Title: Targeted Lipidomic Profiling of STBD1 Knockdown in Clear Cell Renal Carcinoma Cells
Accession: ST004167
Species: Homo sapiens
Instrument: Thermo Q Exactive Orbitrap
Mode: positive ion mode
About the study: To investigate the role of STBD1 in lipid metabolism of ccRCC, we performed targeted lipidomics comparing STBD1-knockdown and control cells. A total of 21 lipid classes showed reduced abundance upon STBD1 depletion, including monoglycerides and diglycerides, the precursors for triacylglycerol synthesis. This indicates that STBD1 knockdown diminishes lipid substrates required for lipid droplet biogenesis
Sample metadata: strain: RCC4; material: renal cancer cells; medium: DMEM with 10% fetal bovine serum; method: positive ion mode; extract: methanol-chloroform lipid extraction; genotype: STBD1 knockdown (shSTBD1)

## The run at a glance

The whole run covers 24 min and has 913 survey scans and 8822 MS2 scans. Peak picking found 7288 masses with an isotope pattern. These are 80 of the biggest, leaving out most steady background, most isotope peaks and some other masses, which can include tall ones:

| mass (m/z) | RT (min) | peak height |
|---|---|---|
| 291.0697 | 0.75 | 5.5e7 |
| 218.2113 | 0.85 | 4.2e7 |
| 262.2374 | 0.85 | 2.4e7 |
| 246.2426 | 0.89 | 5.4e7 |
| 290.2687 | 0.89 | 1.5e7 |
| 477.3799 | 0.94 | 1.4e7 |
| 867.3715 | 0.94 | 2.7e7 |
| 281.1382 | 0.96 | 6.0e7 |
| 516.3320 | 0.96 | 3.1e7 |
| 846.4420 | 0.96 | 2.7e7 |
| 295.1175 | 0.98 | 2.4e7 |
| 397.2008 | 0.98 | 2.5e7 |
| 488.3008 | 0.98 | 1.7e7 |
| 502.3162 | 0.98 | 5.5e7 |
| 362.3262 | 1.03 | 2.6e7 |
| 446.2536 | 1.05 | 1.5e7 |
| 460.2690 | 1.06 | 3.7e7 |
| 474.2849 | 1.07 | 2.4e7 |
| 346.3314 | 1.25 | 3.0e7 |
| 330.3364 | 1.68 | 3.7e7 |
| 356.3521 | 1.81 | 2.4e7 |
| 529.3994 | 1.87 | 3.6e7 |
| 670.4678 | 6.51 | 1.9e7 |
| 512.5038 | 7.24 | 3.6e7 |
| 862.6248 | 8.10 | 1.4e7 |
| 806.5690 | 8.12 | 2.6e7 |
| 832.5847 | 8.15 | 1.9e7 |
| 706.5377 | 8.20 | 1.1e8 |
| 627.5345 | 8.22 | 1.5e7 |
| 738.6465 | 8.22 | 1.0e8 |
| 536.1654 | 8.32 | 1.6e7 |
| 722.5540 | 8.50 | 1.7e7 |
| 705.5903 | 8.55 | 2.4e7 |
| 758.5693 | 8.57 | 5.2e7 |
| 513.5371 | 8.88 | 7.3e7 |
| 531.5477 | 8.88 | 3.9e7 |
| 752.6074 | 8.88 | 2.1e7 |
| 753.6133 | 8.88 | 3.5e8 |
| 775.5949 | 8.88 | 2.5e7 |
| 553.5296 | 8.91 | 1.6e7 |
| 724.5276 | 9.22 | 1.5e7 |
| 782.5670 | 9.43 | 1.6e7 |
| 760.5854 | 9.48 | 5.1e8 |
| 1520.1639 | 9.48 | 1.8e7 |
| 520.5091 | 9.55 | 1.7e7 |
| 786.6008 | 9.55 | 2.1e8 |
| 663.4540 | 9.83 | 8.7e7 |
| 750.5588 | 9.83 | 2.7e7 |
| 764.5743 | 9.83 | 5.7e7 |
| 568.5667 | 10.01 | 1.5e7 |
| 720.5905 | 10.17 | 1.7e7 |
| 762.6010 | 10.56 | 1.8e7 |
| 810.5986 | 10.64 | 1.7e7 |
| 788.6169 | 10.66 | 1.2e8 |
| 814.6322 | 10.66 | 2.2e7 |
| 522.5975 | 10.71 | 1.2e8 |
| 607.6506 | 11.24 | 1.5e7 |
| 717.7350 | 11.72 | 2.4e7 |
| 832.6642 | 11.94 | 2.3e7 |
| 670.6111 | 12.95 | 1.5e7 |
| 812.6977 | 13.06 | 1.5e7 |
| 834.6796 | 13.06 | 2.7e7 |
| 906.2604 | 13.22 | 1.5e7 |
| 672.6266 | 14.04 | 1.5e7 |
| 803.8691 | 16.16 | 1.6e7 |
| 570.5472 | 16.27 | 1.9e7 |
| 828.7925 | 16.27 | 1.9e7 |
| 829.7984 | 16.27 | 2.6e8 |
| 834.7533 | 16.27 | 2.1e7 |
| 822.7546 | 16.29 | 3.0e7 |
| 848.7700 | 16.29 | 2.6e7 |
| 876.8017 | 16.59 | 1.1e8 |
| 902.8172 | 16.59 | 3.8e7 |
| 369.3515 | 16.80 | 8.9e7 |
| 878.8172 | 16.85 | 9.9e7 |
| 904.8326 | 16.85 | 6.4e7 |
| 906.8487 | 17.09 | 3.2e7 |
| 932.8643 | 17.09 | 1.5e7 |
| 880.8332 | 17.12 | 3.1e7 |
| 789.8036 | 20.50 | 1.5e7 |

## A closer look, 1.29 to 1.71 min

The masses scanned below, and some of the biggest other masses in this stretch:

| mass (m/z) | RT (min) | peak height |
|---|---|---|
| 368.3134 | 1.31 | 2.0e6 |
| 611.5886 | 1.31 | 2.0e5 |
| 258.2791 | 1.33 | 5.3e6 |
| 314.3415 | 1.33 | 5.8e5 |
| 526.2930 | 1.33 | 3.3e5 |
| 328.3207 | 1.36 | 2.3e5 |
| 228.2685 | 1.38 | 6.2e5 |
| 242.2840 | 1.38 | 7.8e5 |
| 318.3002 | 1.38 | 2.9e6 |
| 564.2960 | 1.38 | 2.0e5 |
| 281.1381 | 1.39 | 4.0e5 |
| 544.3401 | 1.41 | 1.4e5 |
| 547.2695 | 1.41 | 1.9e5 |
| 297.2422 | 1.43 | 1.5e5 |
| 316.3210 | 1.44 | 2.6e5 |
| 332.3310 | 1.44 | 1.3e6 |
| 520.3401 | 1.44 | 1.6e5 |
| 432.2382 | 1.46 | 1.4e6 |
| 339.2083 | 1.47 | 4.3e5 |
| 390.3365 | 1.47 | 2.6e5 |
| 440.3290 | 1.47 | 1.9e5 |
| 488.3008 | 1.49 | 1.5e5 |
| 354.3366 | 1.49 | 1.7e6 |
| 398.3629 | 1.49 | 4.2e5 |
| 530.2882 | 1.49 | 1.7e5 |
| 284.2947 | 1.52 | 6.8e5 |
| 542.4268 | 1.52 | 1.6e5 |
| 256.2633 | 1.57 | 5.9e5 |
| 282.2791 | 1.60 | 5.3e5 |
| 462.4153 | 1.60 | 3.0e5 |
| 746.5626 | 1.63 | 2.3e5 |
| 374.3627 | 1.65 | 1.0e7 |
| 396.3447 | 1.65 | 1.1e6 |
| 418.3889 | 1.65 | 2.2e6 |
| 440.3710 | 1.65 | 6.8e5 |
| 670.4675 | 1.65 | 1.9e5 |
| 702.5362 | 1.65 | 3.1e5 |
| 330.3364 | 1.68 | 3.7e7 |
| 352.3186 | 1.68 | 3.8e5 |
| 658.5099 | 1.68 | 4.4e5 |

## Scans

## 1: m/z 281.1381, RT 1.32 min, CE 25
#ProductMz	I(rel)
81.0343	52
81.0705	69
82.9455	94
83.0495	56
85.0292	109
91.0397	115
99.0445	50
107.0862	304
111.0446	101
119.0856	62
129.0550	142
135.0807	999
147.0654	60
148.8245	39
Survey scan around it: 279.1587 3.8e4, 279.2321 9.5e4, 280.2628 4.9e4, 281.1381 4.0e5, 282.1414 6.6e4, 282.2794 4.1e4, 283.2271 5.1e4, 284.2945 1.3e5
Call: The ion is C15H21O5+. Confidence 0.99.
Annotated peaks:
  81.0343: C5H5O+
  81.0705: C6H9+
  83.0495: C5H7O+
  85.0292: C4H5O2+
  91.0397: C3H7O3+
  99.0445: C5H7O2+
  107.0862: C8H11+
  111.0446: C6H7O2+
  119.0856: C9H11+
  129.0550: C6H9O3+
  135.0807: C9H11O+
  147.0654: C6H11O4+
Candidates for C15H22O6 [M+H-H2O]+, with the chance of each:
  Cc1ccc(C2OC(CO)C(O)C(C(O)CO)O2)cc1C: 10%
  Cc1ccc(C2OCC(O)C(C(O)C(O)CO)O2)cc1C: 5%
  not listed: 85%

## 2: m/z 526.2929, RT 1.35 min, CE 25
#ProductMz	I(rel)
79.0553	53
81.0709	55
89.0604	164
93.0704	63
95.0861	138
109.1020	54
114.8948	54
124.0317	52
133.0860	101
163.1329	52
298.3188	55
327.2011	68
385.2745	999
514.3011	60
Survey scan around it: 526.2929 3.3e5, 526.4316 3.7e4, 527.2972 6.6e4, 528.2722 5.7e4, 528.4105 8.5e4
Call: Level 3: LPE 22:6 | C27H44NO7P | [M+H]+.
Annotated peaks:
  79.0553: C6H7+
  81.0709: C6H9+
  93.0704: C7H9+
  95.0861: C7H11+
  109.1020: C8H13+
  163.1329: C8H19O3+
  385.2745: C25H37O3+

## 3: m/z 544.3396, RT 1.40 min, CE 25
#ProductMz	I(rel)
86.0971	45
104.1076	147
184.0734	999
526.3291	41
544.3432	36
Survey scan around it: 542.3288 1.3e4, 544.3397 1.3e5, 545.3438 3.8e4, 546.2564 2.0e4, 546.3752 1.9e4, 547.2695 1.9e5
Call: Level 3: LPC 20:4 | C28H50NO7P | [M+H]+.
Annotated peaks:
  86.0971: C5H12N+
  104.1076: C5H14NO+
  184.0734: C5H15NO4P+
  544.3432: C28H51NO7P+ (precursor)

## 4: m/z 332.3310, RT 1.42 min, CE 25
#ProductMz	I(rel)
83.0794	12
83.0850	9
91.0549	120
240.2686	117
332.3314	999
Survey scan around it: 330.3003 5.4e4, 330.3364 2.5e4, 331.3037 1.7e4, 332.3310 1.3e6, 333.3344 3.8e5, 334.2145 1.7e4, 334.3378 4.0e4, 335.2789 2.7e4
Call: Benzyl-dimethyl-tetradecylammonium, CCCCCCCCCCCCCC[N+](C)(C)Cc1ccccc1 or a close isomer (C23H42N, [M]+). Confidence 0.97. Class: Benzene and substituted derivatives.
Annotated peaks:
  83.0850: C6H11+
  91.0549: C7H7+
  332.3314: C23H42N+ (precursor)

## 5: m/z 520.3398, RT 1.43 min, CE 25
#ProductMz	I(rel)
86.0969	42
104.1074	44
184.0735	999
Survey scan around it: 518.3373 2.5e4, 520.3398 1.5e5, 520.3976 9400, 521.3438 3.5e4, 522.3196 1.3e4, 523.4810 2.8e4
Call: Lipid: LPC 18:2 (C26H50NO7P, [M+H]+).
Annotated peaks:
  86.0969: C5H12N+
  104.1074: C5H14NO+
  184.0735: C5H15NO4P+

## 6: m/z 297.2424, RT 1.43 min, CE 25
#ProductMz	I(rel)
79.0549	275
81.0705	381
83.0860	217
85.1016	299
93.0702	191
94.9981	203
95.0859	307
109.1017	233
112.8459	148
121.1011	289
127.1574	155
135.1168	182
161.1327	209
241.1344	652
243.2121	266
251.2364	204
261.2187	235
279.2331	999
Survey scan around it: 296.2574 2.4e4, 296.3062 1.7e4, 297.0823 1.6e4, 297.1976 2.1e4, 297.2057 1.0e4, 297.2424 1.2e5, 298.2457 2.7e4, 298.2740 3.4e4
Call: The ion is C18H33O3+. Confidence 1.00.
Annotated peaks:
  79.0549: C6H7+
  81.0705: C6H9+
  83.0860: C6H11+
  85.1016: C6H13+
  93.0702: C7H9+
  95.0859: C7H11+
  109.1017: C8H13+
  121.1011: C9H13+
  135.1168: C10H15+
  161.1327: C12H17+
  243.2121: C18H27+ (3 H2O lost)
  279.2331: C18H31O2+ (H2O lost)

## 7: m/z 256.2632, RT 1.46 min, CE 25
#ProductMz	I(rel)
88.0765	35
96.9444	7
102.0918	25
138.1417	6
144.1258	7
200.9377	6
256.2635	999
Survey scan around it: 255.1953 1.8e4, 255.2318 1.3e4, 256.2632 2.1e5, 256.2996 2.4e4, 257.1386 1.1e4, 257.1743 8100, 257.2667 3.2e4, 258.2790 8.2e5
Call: The ion is C16H34NO+. Confidence 0.92.
Annotated peaks:
  88.0765: C4H10NO+
  102.0918: C5H12NO+
  256.2635: C16H34NO+ (precursor)
Candidates for C16H33NO [M+H]+, with the chance of each:
  4-Dodecylmorpholine, CCCCCCCCCCCCN1CCOCC1: 23%
  Palmitamide, CCCCCCCCCCCCCCCC(N)=O: 12%
  not listed: 65%

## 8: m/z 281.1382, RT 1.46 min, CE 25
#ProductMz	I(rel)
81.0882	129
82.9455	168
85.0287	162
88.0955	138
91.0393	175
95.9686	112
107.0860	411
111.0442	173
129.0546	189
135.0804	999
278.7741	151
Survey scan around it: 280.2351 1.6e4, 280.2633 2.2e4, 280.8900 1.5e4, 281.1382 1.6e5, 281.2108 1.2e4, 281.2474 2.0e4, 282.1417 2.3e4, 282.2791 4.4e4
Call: The ion is C15H21O5+. Confidence 0.99.
Annotated peaks:
  85.0287: C4H5O2+
  91.0393: C3H7O3+
  107.0860: C8H11+
  111.0442: C6H7O2+
  129.0546: C6H9O3+
  135.0804: C9H11O+
Candidates for C15H22O6 [M+H-H2O]+, with the chance of each:
  Cc1ccc(C2OC(CO)C(O)C(C(O)CO)O2)cc1C: 10%
  Cc1ccc(C2OCC(O)C(C(O)C(O)CO)O2)cc1C: 5%
  not listed: 85%

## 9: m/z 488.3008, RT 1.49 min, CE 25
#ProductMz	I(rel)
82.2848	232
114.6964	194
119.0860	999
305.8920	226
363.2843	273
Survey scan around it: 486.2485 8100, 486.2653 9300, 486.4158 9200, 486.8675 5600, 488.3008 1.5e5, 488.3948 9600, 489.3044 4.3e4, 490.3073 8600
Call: Ion formula probably C28H42NO6+. Confidence 0.73.
Annotated peaks:
  119.0860: C9H11+

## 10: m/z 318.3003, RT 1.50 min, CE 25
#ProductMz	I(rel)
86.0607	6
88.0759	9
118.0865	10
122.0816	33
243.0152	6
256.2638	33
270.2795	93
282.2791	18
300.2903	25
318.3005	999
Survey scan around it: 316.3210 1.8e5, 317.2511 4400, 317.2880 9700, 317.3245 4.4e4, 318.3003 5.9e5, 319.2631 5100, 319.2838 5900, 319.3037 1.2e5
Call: The ion is C18H40NO3+. Confidence 0.99.
Annotated peaks:
  86.0607: C4H8NO+
  88.0759: C4H10NO+
  118.0865: C5H12NO2+
  122.0816: C4H12NO3+
  256.2638: C16H34NO+ (C2H6O2 lost)
  270.2795: C17H36NO+ (CH4O2 lost)
  300.2903: C18H38NO2+ (H2O lost)
  318.3005: C18H40NO3+ (precursor)
Candidates for C18H39NO3 [M+H]+, with the chance of each:
  N,N-bis(2-hydroxyethyl)tetradecan-1-amine oxide, CCCCCCCCCCCCCC[N+]([O-])(CCO)CCO: 27%
  not listed: 73%

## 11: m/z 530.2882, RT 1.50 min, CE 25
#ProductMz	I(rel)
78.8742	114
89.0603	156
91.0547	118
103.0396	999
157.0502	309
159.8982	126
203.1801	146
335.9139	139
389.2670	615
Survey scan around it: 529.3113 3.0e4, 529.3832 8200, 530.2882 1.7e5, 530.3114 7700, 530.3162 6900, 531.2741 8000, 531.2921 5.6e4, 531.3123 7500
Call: The ion is C26H45NO8P+. Confidence 0.96. Class: Glycerophospholipids. This scan alone may not settle the call.
Annotated peaks:
  89.0603: C4H9O2+
  91.0547: C7H7+
  103.0396: C4H7O3+
  157.0502: C7H9O4+
  203.1801: C15H23+

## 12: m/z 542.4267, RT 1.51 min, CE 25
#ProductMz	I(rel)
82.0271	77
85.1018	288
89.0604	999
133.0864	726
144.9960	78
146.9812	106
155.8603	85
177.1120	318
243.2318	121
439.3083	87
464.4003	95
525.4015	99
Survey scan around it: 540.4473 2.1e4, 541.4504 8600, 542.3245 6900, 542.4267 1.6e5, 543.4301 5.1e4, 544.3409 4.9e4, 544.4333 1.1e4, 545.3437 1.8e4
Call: C27H60NO9+; most likely C27H56O9 as [M+NH4]+. No structure assigned. Confidence 0.90. Class: Organooxygen compounds.
Annotated peaks:
  85.1018: C6H13+
  89.0604: C4H9O2+
  133.0864: C6H13O3+
  525.4015: C27H57O9+ (NH3 lost)

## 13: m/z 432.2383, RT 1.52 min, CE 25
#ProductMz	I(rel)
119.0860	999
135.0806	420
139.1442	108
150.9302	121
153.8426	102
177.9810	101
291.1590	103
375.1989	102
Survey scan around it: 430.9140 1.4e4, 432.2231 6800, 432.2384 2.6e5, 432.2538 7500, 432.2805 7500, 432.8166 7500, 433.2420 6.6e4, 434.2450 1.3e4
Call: The ion is C24H34NO6+. Confidence 0.93.
Annotated peaks:
  119.0860: C9H11+
  135.0806: C9H11O+

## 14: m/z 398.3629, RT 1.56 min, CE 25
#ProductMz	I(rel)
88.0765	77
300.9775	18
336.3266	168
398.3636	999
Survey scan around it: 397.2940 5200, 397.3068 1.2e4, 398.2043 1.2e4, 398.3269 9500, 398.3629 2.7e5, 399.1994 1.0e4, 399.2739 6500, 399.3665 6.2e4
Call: The ion is C24H48NO3+. Confidence 0.95.
Annotated peaks:
  88.0765: C4H10NO+
  336.3266: C22H42NO+ (C2H6O2 lost)
  398.3636: C24H48NO3+ (precursor)

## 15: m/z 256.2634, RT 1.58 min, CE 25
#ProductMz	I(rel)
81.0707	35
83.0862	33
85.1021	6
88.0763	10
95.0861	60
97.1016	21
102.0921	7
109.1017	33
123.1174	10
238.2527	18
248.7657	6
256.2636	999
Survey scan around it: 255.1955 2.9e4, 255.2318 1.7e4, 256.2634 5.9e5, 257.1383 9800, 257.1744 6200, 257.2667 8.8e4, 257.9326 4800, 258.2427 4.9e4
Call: The ion is C16H34NO+. Confidence 1.00.
Annotated peaks:
  81.0707: C6H9+
  83.0862: C6H11+
  85.1021: C6H13+
  88.0763: C4H10NO+
  95.0861: C7H11+
  97.1016: C7H13+
  102.0921: C5H12NO+
  109.1017: C8H13+
  123.1174: C9H15+
  256.2636: C16H34NO+ (precursor)

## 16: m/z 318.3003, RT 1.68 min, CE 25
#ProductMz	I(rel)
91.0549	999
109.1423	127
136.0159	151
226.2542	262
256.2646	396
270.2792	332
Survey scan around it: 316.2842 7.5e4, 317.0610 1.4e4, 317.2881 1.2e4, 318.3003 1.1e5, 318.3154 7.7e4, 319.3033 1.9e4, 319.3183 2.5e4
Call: C18H40NO3+; most likely C18H39NO3 as [M+H]+. No structure assigned. Confidence 0.92.
Annotated peaks:
  91.0549: C7H7+
  226.2542: C15H32N+ (C3H8O3 lost)
  256.2646: C16H34NO+ (C2H6O2 lost)

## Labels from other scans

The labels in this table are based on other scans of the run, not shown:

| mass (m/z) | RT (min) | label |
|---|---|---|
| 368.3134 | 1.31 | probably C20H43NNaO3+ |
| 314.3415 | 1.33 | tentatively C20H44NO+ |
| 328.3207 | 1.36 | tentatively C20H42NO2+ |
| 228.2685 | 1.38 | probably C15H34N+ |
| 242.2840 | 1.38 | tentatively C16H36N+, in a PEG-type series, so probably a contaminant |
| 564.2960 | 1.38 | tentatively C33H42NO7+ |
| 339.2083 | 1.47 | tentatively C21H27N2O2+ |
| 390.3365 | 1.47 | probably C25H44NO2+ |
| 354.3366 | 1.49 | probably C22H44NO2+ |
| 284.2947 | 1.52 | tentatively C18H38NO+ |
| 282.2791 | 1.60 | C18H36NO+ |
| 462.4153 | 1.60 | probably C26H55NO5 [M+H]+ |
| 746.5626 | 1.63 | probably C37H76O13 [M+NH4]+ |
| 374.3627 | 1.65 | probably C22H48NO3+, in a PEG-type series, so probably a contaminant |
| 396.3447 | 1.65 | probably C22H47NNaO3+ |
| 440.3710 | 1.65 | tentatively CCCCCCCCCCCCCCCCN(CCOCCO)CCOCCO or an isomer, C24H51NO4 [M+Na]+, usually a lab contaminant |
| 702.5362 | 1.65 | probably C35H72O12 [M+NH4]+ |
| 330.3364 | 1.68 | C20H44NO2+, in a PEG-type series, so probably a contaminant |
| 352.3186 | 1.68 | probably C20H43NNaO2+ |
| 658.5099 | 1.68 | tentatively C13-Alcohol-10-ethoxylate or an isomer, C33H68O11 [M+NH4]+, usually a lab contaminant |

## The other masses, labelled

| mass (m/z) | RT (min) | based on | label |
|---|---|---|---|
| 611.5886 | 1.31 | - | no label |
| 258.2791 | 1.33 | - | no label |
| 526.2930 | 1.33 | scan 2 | LPE 22:6, C27H44NO7P [M+H]+ |
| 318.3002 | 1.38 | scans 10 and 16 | probably C18H39NO3 [M+H]+ |
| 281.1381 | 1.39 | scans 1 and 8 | C15H21O5+ |
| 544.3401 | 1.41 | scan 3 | LPC 20:4, C28H50NO7P [M+H]+ |
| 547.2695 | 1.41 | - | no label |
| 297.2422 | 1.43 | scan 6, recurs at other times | C18H33O3+ (perhaps background, or a peak's tail) |
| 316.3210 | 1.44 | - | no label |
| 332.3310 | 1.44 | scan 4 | Benzyl-dimethyl-tetradecylammonium or an isomer, C23H42N [M]+, usually a lab contaminant |
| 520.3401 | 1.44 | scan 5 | LPC 18:2, C26H50NO7P [M+H]+ |
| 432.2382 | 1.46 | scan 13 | C24H34NO6+ |
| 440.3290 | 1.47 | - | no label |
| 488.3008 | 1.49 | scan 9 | tentatively C28H42NO6+ |
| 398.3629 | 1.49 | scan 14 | C24H48NO3+ |
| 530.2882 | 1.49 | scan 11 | probably C26H45NO8P+ |
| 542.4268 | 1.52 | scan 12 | probably C27H56O9 [M+NH4]+ |
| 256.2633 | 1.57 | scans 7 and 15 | C16H34NO+ |
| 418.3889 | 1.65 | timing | probably [M+H]+ of the molecule that gives 440.3710 (tentatively CCCCCCCCCCCCCCCCN(CCOCCO)CCOCCO or an isomer), usually a lab contaminant |
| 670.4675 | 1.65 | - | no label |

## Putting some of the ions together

- At 1.65 min, 2 masses probably come from one molecule, tentatively CCCCCCCCCCCCCCCCN(CCOCCO)CCOCCO or an isomer (C24H51NO4), usually a lab contaminant: 440.3710 [M+Na]+ and 418.3889 [M+H]+.